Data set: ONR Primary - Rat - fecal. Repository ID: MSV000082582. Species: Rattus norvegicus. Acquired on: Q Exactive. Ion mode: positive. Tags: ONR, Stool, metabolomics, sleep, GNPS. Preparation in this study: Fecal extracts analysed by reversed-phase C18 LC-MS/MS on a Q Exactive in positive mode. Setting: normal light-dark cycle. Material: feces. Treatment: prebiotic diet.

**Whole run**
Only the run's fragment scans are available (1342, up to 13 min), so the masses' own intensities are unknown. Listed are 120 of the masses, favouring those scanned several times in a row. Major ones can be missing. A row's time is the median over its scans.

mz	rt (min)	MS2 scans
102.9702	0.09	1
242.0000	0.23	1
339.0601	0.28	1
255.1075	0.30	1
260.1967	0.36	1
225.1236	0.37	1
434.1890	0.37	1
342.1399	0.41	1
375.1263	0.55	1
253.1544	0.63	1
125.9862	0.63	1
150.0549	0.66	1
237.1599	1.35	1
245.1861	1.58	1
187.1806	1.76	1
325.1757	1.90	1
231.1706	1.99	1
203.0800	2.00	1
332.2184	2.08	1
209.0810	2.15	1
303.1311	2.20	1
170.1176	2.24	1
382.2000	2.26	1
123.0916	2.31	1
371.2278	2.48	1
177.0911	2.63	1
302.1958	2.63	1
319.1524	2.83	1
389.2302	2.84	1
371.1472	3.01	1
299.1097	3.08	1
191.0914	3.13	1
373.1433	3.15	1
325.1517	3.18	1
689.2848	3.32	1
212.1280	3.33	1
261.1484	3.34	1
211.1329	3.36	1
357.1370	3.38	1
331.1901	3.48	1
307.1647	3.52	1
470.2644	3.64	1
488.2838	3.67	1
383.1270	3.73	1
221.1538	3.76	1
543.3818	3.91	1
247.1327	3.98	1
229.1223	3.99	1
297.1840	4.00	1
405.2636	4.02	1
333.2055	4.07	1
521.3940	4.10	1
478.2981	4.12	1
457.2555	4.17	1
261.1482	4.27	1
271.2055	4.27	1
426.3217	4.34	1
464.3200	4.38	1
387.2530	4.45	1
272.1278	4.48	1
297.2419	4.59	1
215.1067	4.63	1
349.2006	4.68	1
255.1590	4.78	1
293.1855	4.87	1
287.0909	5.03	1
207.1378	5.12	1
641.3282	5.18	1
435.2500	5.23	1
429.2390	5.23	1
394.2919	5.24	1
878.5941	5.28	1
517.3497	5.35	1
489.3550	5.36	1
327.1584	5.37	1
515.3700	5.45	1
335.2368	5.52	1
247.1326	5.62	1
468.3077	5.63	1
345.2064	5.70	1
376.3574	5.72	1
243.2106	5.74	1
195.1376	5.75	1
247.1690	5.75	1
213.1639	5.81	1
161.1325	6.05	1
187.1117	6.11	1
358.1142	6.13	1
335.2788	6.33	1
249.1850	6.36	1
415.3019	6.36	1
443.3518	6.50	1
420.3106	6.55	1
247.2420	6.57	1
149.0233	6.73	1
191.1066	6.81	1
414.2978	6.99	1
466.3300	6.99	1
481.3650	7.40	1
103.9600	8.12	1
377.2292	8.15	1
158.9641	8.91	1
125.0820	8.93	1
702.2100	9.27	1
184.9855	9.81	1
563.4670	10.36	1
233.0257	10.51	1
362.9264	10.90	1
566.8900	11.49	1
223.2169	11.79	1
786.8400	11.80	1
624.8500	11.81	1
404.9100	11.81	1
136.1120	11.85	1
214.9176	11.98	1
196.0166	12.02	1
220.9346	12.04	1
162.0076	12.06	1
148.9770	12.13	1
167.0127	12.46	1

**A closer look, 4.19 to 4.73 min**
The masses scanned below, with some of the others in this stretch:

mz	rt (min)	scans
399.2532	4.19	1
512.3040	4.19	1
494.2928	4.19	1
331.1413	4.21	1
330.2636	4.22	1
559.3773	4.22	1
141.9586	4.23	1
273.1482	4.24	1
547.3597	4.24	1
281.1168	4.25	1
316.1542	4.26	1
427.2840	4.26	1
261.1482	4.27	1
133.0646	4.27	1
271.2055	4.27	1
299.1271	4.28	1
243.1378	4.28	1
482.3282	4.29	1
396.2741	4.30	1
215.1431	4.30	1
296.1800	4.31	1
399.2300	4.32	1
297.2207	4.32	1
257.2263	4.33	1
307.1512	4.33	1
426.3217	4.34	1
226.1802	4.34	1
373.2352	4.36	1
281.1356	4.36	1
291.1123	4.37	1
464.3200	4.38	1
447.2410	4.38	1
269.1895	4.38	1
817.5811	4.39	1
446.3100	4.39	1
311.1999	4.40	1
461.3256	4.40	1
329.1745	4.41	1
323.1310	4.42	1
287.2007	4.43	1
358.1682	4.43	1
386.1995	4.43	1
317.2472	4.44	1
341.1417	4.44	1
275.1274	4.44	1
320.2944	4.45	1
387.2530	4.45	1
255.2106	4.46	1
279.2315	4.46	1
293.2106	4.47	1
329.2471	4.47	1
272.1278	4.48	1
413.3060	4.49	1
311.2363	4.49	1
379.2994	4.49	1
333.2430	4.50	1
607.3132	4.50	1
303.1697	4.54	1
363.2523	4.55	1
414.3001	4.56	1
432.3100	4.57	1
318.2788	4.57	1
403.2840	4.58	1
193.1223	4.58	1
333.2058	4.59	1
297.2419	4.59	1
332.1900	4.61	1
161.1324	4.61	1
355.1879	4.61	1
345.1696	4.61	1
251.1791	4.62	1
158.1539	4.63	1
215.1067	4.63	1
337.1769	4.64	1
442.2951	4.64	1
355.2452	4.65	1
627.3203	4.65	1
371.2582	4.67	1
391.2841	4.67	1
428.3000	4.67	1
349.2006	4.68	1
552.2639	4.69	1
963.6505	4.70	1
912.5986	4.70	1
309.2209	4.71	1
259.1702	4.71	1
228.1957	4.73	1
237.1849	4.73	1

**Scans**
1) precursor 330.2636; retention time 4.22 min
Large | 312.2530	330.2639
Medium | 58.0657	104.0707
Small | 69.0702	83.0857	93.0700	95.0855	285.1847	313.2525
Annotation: Ion formula C18H36NO4+; adduct and structure open.
Peaks:
330.2639 = C18H36NO4+ (precursor)
312.2530 = C18H34NO3+
104.0707 = C4H10NO2+
95.0855 = C7H11+
93.0700 = C7H9+
83.0857 = C6H11+
69.0702 = C5H9+
58.0657 = C3H8N+
Candidates for C18H35NO4 [M+H]+, with the chance of each:
12% C[N+](C)(CCCCCCCCCCCCCC(=O)O)CC(=O)[O-] (in silico)
88% none of these

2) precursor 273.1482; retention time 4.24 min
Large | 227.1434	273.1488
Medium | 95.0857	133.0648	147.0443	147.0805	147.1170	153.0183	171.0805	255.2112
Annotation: Ion formula C17H21O3+; adduct and structure open.
Peaks:
273.1488 = C17H21O3+ (precursor)
227.1434 = C16H19O+
171.0805 = C12H11O+
147.1170 = C11H15+
147.0805 = C10H11O+
147.0443 = C9H7O2+
133.0648 = C9H9O+
95.0857 = C7H11+

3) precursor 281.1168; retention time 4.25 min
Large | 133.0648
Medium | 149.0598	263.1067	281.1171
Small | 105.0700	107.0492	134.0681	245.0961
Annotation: Ion formula C18H17O3+; adduct and structure open.
Peaks:
281.1171 = C18H17O3+ (precursor)
263.1067 = C18H15O2+
245.0961 = C18H13O+
149.0598 = C9H9O2+
133.0648 = C9H9O+
107.0492 = C7H7O+
105.0700 = C8H9+

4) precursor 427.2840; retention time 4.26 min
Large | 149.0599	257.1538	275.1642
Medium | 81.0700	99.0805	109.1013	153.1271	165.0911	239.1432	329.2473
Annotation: Best ion formula, uncertain: C27H39O4+.
Peaks:
329.2473 = C22H33O2+
275.1642 = C17H23O3+
257.1538 = C17H21O2+
239.1432 = C17H19O+
165.0911 = C10H13O2+
153.1271 = C10H17O+
149.0599 = C9H9O2+
109.1013 = C8H13+
99.0805 = C6H11O+
81.0700 = C6H9+

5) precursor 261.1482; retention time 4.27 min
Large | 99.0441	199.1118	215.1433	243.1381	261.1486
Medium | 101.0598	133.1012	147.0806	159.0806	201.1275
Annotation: Likely formula C16H20O3 ([M+H]+, ion C16H21O3+).
Peaks:
261.1486 = C16H21O3+ (precursor)
243.1381 = C16H19O2+
215.1433 = C15H19O+
201.1275 = C14H17O+
199.1118 = C14H15O+
159.0806 = C11H11O+
147.0806 = C10H11O+
133.1012 = C10H13+
101.0598 = C5H9O2+
99.0441 = C5H7O2+
Candidates, with the chance of each:
5% CC(O)C=CC1C=CC(=O)C1=CCCCCCC(=O)O as [M+H-H2O]+
5% CC=CCC1C=CC(=O)C1=CCC1CCCC(=O)O1 as [M+H]+
90% none of these

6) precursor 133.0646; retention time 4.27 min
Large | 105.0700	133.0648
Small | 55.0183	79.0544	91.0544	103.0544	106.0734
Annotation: Ion formula C9H9O+; adduct and structure open.
Peaks:
133.0648 = C9H9O+ (precursor)
105.0700 = C8H9+
103.0544 = C8H7+
91.0544 = C7H7+
79.0544 = C6H7+

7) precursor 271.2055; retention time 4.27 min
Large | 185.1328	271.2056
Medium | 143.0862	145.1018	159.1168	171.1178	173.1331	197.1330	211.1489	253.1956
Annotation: Ion formula C19H27O+; adduct and structure open.
Peaks:
271.2056 = C19H27O+ (precursor)
253.1956 = C19H25+
211.1489 = C16H19+
197.1330 = C15H17+
185.1328 = C14H17+
173.1331 = C13H17+
171.1178 = C13H15+
159.1168 = C12H15+
145.1018 = C11H13+
143.0862 = C11H11+

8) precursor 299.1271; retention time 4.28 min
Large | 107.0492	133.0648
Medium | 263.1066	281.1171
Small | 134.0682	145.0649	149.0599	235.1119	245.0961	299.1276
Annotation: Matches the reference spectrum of Enterolactone. Formula C18H18O4, ion [M+H]+, structure O=C1OCC(Cc2cccc(O)c2)C1Cc1cccc(O)c1.
Peaks:
299.1276 = C18H19O4+ (precursor)
281.1171 = C18H17O3+
263.1066 = C18H15O2+
245.0961 = C18H13O+
235.1119 = C17H15O+
149.0599 = C9H9O2+
145.0649 = C10H9O+
133.0648 = C9H9O+
107.0492 = C7H7O+ from *Cc1cccc(O)c1

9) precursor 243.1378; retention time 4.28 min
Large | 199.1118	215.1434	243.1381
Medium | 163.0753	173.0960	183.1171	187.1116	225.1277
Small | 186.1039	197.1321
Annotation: Comes out with scan 5, and together they fit one molecule, C16H20O3, as [M+H]+ there and [M+H-H2O]+ here. So this ion is probably C16H19O2+.
Peaks:
243.1381 = C16H19O2+ (precursor)
225.1277 = C16H17O+
215.1434 = C15H19O+
199.1118 = C14H15O+
197.1321 = C15H17+
187.1116 = C13H15O+
186.1039 = C13H14O+•
183.1171 = C14H15+
173.0960 = C12H13O+
163.0753 = C10H11O2+

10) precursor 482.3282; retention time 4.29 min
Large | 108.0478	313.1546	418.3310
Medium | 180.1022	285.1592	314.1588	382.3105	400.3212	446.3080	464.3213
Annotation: Likely formula C27H47NO4S ([M+H]+, ion C27H48NO4S+).
Peaks:
464.3213 = C27H46NO3S+
446.3080 = C27H44NO2S+
418.3310 = C26H44NO3+
400.3212 = C26H42NO2+
382.3105 = C26H40NO+
180.1022 = C10H14NO2+
108.0478 = C3H10NOS+
Candidates for C27H47NO4S [M+H]+, with the chance of each:
28% CC(CCC(=O)NCCS(C)=O)C1CCC2C3C(O)CC4CC(O)CCC4(C)C3CCC12C
6% CC(CCC(=O)NCCS(C)=O)C1CCC2C3CC(O)C4CC(O)CCC4(C)C3CCC12C (in silico)
3% CC(CCC(=O)NCCS(C)=O)C1CCC2C3CCC4CC(O)CCC4(C)C3CC(O)C12C
63% none of these

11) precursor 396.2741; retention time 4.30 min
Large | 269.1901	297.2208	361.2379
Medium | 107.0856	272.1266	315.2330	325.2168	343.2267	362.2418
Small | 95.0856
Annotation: Likely formula C22H34O5 ([M+NH4]+, ion C22H38NO5+).
Peaks:
361.2379 = C22H33O4+
343.2267 = C22H31O3+
325.2168 = C22H29O2+
315.2330 = C21H31O2+
297.2208 = C21H29O+
269.1901 = C19H25O+
107.0856 = C8H11+
95.0856 = C7H11+

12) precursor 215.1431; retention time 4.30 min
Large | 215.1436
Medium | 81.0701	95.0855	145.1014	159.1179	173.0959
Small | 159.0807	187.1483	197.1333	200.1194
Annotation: Ion formula C15H19O+; adduct and structure open.
Peaks:
215.1436 = C15H19O+ (precursor)
200.1194 = C14H16O+•
197.1333 = C15H17+
187.1483 = C14H19+
173.0959 = C12H13O+
159.1179 = C12H15+
159.0807 = C11H11O+
145.1014 = C11H13+
95.0855 = C7H11+
81.0701 = C6H9+

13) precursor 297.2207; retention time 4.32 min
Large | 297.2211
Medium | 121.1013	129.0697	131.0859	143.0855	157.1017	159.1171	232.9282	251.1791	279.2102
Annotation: Ion formula C21H29O+; adduct and structure open. Class: Steroids and steroid derivatives.
Peaks:
297.2211 = C21H29O+ (precursor)
279.2102 = C21H27+
251.1791 = C19H23+
159.1171 = C12H15+
157.1017 = C12H13+
143.0855 = C11H11+
131.0859 = C10H11+
129.0697 = C10H9+
121.1013 = C9H13+

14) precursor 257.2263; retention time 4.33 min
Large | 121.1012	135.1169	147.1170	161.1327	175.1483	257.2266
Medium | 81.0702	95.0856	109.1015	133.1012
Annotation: Ion formula C19H29+; adduct and structure open. Class: Steroids and steroid derivatives.
Peaks:
257.2266 = C19H29+ (precursor)
175.1483 = C13H19+
161.1327 = C12H17+
147.1170 = C11H15+
135.1169 = C10H15+
133.1012 = C10H13+
121.1012 = C9H13+
109.1015 = C8H13+
95.0856 = C7H11+
81.0702 = C6H9+
Candidates, with the chance of each:
8% Androstane-3,17-diol, CC12CCC3C(CCC4CC(O)CCC43C)C1CCC2O as [M+H-2H2O]+
8% CC12CCCC1C1CC=C3CC(O)CCC3(C)C1CC2 as [M+H-H2O]+
8% CC12CCCC=C1CCC1C2CCC2(C)C(O)CCC12 as [M+H-H2O]+
76% none of these

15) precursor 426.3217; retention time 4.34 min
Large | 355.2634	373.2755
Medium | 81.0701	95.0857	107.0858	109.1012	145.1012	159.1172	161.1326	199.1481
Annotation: Formula C24H40O5, ion [M+NH4]+. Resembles cholic acid (CC(CCC(=O)O)C1CCC2C3C(O)CC4CC(O)CCC4(C)C3CC(O)C12C) but not peak for peak; possibly an isomer.
Peaks:
373.2755 = C24H37O3+
355.2634 = C24H35O2+
199.1481 = C15H19+
161.1326 = C12H17+
159.1172 = C12H15+
145.1012 = C11H13+
109.1012 = C8H13+
107.0858 = C8H11+
95.0857 = C7H11+
81.0701 = C6H9+

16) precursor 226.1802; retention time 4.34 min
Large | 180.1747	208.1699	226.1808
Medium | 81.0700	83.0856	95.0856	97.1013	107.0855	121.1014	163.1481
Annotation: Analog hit: FA 13:1;O2 | [M+H-H2O]+ | delta -0.9840 | +HN -O. That gives C13H24NO2+. The link is tentative.
Peaks:
226.1808 = C13H24NO2+ (precursor)
180.1747 = C12H22N+
163.1481 = C12H19+
121.1014 = C9H13+
107.0855 = C8H11+
97.1013 = C7H13+
95.0856 = C7H11+
83.0856 = C6H11+
81.0700 = C6H9+

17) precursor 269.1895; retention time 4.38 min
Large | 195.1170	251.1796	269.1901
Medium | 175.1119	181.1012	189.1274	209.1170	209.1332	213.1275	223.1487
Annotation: Ion formula C19H25O+; adduct and structure open.
Peaks:
269.1901 = C19H25O+ (precursor)
251.1796 = C19H23+
223.1487 = C17H19+
213.1275 = C15H17O+
209.1332 = C16H17+
195.1170 = C15H15+
189.1274 = C13H17O+
181.1012 = C14H13+
175.1119 = C12H15O+

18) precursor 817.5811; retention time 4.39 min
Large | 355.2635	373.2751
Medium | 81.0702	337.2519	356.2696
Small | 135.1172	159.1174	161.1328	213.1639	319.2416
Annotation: Appears at about the same time as scan 15, and together they fit one molecule, C24H40O5, as [M+NH4]+ there and [2M+H]+ here. The ion is then C48H81O10+.
Peaks:
373.2751 = C24H37O3+
355.2635 = C24H35O2+
337.2519 = C24H33O+
319.2416 = C24H31+
213.1639 = C16H21+
161.1328 = C12H17+
159.1174 = C12H15+
135.1172 = C10H15+
81.0702 = C6H9+

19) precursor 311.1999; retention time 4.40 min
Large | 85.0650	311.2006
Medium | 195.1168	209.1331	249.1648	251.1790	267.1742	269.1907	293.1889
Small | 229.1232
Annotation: Ion formula C21H27O2+; adduct and structure open.
Peaks:
311.2006 = C21H27O2+ (precursor)
269.1907 = C19H25O+
267.1742 = C19H23O+
251.1790 = C19H23+
249.1648 = C19H21+
229.1232 = C15H17O2+
209.1331 = C16H17+
195.1168 = C15H15+
85.0650 = C5H9O+

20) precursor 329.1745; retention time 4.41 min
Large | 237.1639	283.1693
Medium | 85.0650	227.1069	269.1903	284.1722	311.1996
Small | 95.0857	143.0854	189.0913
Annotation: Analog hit: Gibberellin A12 | C=C1CC23CC1CCC2C1(C)CCCC(C)(C(=O)O)C1C3C(=O)O | [M+H]+ | delta -4.0313 | -H4. So [M+H]+ of C20H24O4. The formula is firmer than the structure.
Peaks:
283.1693 = C19H23O2+
237.1639 = C18H21+
227.1069 = C15H15O2+
189.0913 = C12H13O2+
143.0854 = C11H11+
95.0857 = C7H11+

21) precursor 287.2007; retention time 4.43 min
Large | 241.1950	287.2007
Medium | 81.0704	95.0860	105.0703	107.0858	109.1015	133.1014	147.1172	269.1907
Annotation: Ion formula C19H27O2+; adduct and structure open.
Peaks:
287.2007 = C19H27O2+ (precursor)
269.1907 = C19H25O+
241.1950 = C18H25+
147.1172 = C11H15+
133.1014 = C10H13+
109.1015 = C8H13+
107.0858 = C8H11+
105.0703 = C8H9+
95.0860 = C7H11+
81.0704 = C6H9+

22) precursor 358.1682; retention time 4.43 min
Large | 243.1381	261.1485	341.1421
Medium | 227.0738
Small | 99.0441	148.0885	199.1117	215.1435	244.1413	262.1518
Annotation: Ion formula C17H28NO5S+; adduct and structure open.
Peaks:
341.1421 = C17H25O5S+
261.1485 = C16H21O3+
243.1381 = C16H19O2+
227.0738 = C11H15O3S+
215.1435 = C15H19O+
199.1117 = C14H15O+
99.0441 = C5H7O2+

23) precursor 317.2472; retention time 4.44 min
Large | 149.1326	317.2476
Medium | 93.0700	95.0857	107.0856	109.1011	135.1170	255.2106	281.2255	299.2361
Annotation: Ion formula C21H33O2+; adduct and structure open. Class: Steroids and steroid derivatives.
Peaks:
317.2476 = C21H33O2+ (precursor)
299.2361 = C21H31O+
281.2255 = C21H29+
255.2106 = C19H27+
149.1326 = C11H17+
135.1170 = C10H15+
109.1011 = C8H13+
107.0856 = C8H11+
95.0857 = C7H11+
93.0700 = C7H9+
Candidates for C21H32O2 [M+H]+, with the chance of each:
23% CC(=O)C1=CCC2C3CCC4CC(O)CCC4(C)C3CCC12C
3% CC(=O)C1CC(=O)C2C3CCC4CCCCC4(C)C3CCC12C
74% none of these

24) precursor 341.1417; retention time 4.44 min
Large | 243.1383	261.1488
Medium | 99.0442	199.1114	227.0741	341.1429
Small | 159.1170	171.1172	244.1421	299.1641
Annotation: Ion formula C17H25O5S+; adduct and structure open. This ion alone may not settle the call.
Peaks:
341.1429 = C17H25O5S+ (precursor)
261.1488 = C16H21O3+
243.1383 = C16H19O2+
227.0741 = C11H15O3S+
199.1114 = C14H15O+
171.1172 = C13H15+
159.1170 = C12H15+
99.0442 = C5H7O2+

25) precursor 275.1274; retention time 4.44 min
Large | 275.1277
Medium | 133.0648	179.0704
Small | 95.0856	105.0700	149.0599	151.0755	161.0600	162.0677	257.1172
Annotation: Ion formula C16H19O4+; adduct and structure open.
Peaks:
275.1277 = C16H19O4+ (precursor)
257.1172 = C16H17O3+
179.0704 = C10H11O3+
162.0677 = C10H10O2+•
161.0600 = C10H9O2+
151.0755 = C9H11O2+
149.0599 = C9H9O2+
133.0648 = C9H9O+
105.0700 = C8H9+
95.0856 = C7H11+

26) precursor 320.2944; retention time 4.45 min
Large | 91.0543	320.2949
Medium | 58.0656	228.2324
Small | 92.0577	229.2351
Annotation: Likely formula C21H38NO ([M]+, ion C21H38NO+).
Peaks:
320.2949 = C21H38NO+ (precursor)
228.2324 = C14H30NO+
91.0543 = C7H7+
58.0656 = C3H8N+
Candidates for C21H38NO [M]+, with the chance of each:
48% benzyl-(12-hydroxydodecyl)-dimethylazanium, C[N+](C)(CCCCCCCCCCCCO)Cc1ccccc1
12% benzyl-(2-hydroxydodecyl)-dimethylazanium, CCCCCCCCCCC(O)C[N+](C)(C)Cc1ccccc1
10% benzyl-(11-hydroxydodecyl)-dimethylazanium, CC(O)CCCCCCCCCC[N+](C)(C)Cc1ccccc1
30% none of these

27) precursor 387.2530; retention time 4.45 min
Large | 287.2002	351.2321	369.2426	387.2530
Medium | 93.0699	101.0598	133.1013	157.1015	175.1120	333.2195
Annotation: Ion formula C24H35O4+; adduct and structure open. Class: Steroids and steroid derivatives.
Peaks:
387.2530 = C24H35O4+ (precursor)
369.2426 = C24H33O3+
351.2321 = C24H31O2+
287.2002 = C19H27O2+
175.1120 = C12H15O+
157.1015 = C12H13+
133.1013 = C10H13+
101.0598 = C5H9O2+
93.0699 = C7H9+

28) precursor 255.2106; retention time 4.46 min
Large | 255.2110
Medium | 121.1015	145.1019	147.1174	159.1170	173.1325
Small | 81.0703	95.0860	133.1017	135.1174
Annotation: Ion formula C19H27+; adduct and structure open.
Peaks:
255.2110 = C19H27+ (precursor)
173.1325 = C13H17+
159.1170 = C12H15+
147.1174 = C11H15+
145.1019 = C11H13+
135.1174 = C10H15+
133.1017 = C10H13+
121.1015 = C9H13+
95.0860 = C7H11+
81.0703 = C6H9+

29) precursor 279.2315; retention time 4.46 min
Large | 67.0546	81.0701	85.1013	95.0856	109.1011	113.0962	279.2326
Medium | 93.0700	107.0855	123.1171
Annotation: Ion formula C18H31O2+; adduct and structure open.
Peaks:
279.2326 = C18H31O2+ (precursor)
123.1171 = C9H15+
113.0962 = C7H13O+
109.1011 = C8H13+
107.0855 = C8H11+
95.0856 = C7H11+
93.0700 = C7H9+
85.1013 = C6H13+
81.0701 = C6H9+
67.0546 = C5H7+

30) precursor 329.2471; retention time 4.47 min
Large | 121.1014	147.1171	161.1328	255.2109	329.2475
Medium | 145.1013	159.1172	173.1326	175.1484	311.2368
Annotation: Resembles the [M+H-H2O]+ spectrum of Androsterone (CC12CCC3C(CCC4CC(O)CCC43C)C1CCC2=O, m/z 273.2213); the precursor differs by +C3H4O. That gives C22H33O2+. Treat the relationship as a lead only.
Peaks:
329.2475 = C22H33O2+ (precursor)
311.2368 = C22H31O+
255.2109 = C19H27+
175.1484 = C13H19+
173.1326 = C13H17+
161.1328 = C12H17+
159.1172 = C12H15+
147.1171 = C11H15+
145.1013 = C11H13+
121.1014 = C9H13+

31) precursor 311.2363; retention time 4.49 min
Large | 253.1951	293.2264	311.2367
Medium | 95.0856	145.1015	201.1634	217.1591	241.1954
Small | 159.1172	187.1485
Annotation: Ion formula C22H31O+; adduct and structure open.
Peaks:
311.2367 = C22H31O+ (precursor)
293.2264 = C22H29+
253.1951 = C19H25+
241.1954 = C18H25+
217.1591 = C15H21O+
201.1634 = C15H21+
187.1485 = C14H19+
159.1172 = C12H15+
145.1015 = C11H13+
95.0856 = C7H11+

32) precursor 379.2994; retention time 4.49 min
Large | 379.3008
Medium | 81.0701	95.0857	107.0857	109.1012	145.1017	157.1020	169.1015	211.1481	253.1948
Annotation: Ion formula C27H39O+; adduct and structure open.
Peaks:
379.3008 = C27H39O+ (precursor)
253.1948 = C19H25+
211.1481 = C16H19+
169.1015 = C13H13+
157.1020 = C12H13+
145.1017 = C11H13+
109.1012 = C8H13+
107.0857 = C8H11+
95.0857 = C7H11+
81.0701 = C6H9+

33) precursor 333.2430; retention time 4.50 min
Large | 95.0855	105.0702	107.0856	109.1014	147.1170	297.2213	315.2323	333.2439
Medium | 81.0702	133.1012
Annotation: Likely formula C21H32O3 ([M+H]+, ion C21H33O3+).
Peaks:
333.2439 = C21H33O3+ (precursor)
315.2323 = C21H31O2+
297.2213 = C21H29O+
147.1170 = C11H15+
133.1012 = C10H13+
109.1014 = C8H13+
107.0856 = C8H11+
105.0702 = C8H9+
95.0855 = C7H11+
81.0702 = C6H9+
Candidates for C21H32O3 [M+H]+, with the chance of each:
24% Alfaxalone, CC(=O)C1CCC2C3CCC4CC(O)CCC4(C)C3C(=O)CC12C
6% CC(=O)C1CCC2C3CCC4CCC(O)CC4(C)C3C(=O)CC12C
5% CC(=O)C1CCC2C3CCC4CCCC(O)C4(C)C3C(=O)CC12C
5% CC(=O)C1CCC2C3CCC4CC(O)C(=O)CC4(C)C3CCC12C
3% CC(=O)C1CCC2(C)C(CCC3C4CCC(=O)OC4(C)CCC32)C1 (in silico)
57% none of these

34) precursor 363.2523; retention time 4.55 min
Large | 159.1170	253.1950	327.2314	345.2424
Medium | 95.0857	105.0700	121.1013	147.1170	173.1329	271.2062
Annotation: Likely formula C22H34O4 ([M+H]+, ion C22H35O4+). Class: Steroids and steroid derivatives.
Peaks:
345.2424 = C22H33O3+
327.2314 = C22H31O2+
271.2062 = C19H27O+
253.1950 = C19H25+
173.1329 = C13H17+
159.1170 = C12H15+
147.1170 = C11H15+
121.1013 = C9H13+
105.0700 = C8H9+
95.0857 = C7H11+
Candidates, with the chance of each:
12% Dinorhyocholic acid, CC(C(=O)O)C1CCC2C3C(O)C(O)C4CC(O)CCC4(C)C3CCC12C as [M+H-H2O]+
9% CC1C(=O)OC2CC3C4CCC5CC(O)C(O)CC5(C)C4CCC3(C)C21 as [M+H]+
8% CC(C(=O)O)C1CCC2C3CCC4CC(O)CCC4(C)C3C(=O)CC12C as [M+H]+
7% Dinoravicholic acid, CC(C(=O)O)C1C(O)CC2C3C(O)CC4CC(O)CCC4(C)C3CCC21C as [M+H-H2O]+
64% none of these

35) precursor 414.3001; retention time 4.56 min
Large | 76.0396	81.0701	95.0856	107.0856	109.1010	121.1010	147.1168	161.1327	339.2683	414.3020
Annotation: Ion formula C26H40NO3+; adduct and structure open.
Peaks:
414.3020 = C26H40NO3+ (precursor)
339.2683 = C24H35O+
161.1327 = C12H17+
147.1168 = C11H15+
121.1010 = C9H13+
109.1010 = C8H13+
107.0856 = C8H11+
95.0856 = C7H11+
81.0701 = C6H9+
76.0396 = C2H6NO2+

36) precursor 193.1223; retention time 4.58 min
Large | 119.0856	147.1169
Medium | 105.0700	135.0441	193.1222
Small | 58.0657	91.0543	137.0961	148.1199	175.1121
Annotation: Level 3: related to the [M+H-H2O]+ ion of Methyl jasmonate, CCC=CCC1C(=O)CCC1CC(=O)OC, with -CH2 (-14.0157 Da). That gives C12H17O2+. The scaffold is a hypothesis.
Peaks:
193.1222 = C12H17O2+ (precursor)
175.1121 = C12H15O+
147.1169 = C11H15+
119.0856 = C9H11+
105.0700 = C8H9+
91.0543 = C7H7+

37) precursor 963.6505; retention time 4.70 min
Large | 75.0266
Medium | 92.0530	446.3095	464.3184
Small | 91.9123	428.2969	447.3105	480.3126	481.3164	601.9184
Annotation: [2M+H]+ of C27H47NO4S; a weak lead is CSCCNC(=O)CCC(C)C1CCC2C3C(O)C(O)C4CC(O)CCC4(C)C3CCC12C or something close to it. This ion alone may not settle the call.
Peaks:
464.3184 = C27H46NO3S+
446.3095 = C27H44NO2S+
92.0530 = C3H10NS+
75.0266 = C3H7S+

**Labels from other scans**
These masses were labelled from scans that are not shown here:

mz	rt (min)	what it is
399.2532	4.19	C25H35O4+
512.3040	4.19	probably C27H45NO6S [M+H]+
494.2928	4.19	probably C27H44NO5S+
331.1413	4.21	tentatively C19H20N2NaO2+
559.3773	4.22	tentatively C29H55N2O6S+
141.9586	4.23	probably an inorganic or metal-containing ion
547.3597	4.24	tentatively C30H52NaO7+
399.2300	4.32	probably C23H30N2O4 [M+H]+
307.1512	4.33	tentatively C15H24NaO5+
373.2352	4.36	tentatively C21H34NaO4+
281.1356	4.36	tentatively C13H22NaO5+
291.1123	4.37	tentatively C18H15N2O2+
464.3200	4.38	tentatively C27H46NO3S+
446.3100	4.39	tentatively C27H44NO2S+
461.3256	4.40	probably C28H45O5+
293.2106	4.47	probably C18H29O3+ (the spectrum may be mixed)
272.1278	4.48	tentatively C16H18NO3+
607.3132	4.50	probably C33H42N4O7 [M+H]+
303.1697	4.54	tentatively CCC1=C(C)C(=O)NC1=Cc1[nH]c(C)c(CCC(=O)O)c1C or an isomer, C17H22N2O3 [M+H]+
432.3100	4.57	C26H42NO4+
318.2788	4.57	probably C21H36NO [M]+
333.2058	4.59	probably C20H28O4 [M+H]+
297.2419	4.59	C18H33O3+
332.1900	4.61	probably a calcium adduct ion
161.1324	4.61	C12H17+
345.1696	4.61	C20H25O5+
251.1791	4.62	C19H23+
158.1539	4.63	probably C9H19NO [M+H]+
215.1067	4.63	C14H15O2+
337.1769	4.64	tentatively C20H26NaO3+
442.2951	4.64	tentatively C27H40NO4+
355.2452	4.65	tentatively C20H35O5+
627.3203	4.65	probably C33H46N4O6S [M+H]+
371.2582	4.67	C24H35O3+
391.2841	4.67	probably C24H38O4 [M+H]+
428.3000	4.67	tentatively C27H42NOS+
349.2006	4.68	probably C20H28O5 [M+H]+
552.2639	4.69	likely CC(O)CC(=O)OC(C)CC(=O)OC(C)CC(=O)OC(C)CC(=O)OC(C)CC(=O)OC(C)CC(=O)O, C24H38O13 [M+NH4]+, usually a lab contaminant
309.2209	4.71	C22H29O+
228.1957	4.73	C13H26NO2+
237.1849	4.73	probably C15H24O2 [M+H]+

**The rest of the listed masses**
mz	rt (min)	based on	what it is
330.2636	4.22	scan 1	C18H36NO4+
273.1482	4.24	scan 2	C17H21O3+
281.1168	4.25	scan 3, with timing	probably [M+H-H2O]+ of the molecule that gives 299.1271 (putatively Enterolactone)
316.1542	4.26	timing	probably [M+NH4]+ of the molecule that gives 299.1271 (putatively Enterolactone)
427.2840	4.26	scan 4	tentatively C27H39O4+
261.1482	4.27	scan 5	probably C16H20O3 [M+H]+
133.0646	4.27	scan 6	C9H9O+
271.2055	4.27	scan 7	C19H27O+
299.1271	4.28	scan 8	putatively Enterolactone, C18H18O4 [M+H]+
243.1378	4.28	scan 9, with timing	probably [M+H-H2O]+ of the molecule that gives 261.1482 (C16H20O3)
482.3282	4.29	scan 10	probably C27H47NO4S [M+H]+
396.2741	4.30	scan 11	probably C22H34O5 [M+NH4]+
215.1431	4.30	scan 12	C15H19O+
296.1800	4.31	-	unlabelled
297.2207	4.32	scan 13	C21H29O+
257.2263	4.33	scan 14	C19H29+
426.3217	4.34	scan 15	tentatively cholic acid or an isomer, C24H40O5 [M+NH4]+
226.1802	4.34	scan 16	C13H24NO2+
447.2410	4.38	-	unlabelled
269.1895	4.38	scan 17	C19H25O+
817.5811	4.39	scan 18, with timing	probably [2M+H]+ of the molecule that gives 426.3217 (tentatively cholic acid or an isomer)
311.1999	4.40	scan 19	C21H27O2+
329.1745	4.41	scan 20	probably C20H24O4 [M+H]+
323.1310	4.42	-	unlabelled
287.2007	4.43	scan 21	C19H27O2+
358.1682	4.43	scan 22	C17H28NO5S+
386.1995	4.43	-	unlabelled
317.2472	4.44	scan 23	C21H33O2+
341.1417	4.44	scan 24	probably C17H25O5S+
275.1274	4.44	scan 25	C16H19O4+
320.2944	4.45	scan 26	probably C21H38NO [M]+
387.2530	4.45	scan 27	C24H35O4+
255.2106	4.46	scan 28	C19H27+
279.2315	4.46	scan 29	C18H31O2+
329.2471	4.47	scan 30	C22H33O2+
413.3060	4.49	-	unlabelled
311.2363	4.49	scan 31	C22H31O+
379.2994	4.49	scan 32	C27H39O+
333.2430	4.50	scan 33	probably C21H32O3 [M+H]+
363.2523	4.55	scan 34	probably C22H34O4 [M+H]+
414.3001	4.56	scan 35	C26H40NO3+
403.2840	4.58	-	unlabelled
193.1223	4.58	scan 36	C12H17O2+
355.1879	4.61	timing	probably [M+Na]+ of the molecule that gives 333.2058 (C20H28O4)
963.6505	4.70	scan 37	tentatively CSCCNC(=O)CCC(C)C1CCC2C3C(O)C(O)C4CC(O)CCC4(C)C3CCC12C or an isomer, C27H47NO4S [2M+H]+
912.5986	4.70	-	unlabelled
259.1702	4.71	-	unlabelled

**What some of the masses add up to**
- At 4.27 min, 2 masses probably come from one molecule, C16H20O3: 261.1482 [M+H]+ and 243.1378 [M+H-H2O]+.
- At 4.28 min, 3 masses probably come from one molecule, putatively Enterolactone (C18H18O4): 299.1271 [M+H]+, 316.1542 [M+NH4]+ and 281.1168 [M+H-H2O]+.
- At 4.34 min, 2 masses probably come from one molecule, tentatively cholic acid or an isomer (C24H40O5): 426.3217 [M+NH4]+ and 817.5811 [2M+H]+.
- At 4.59 min, 2 masses probably come from one molecule, C20H28O4: 333.2058 [M+H]+ and 355.1879 [M+Na]+.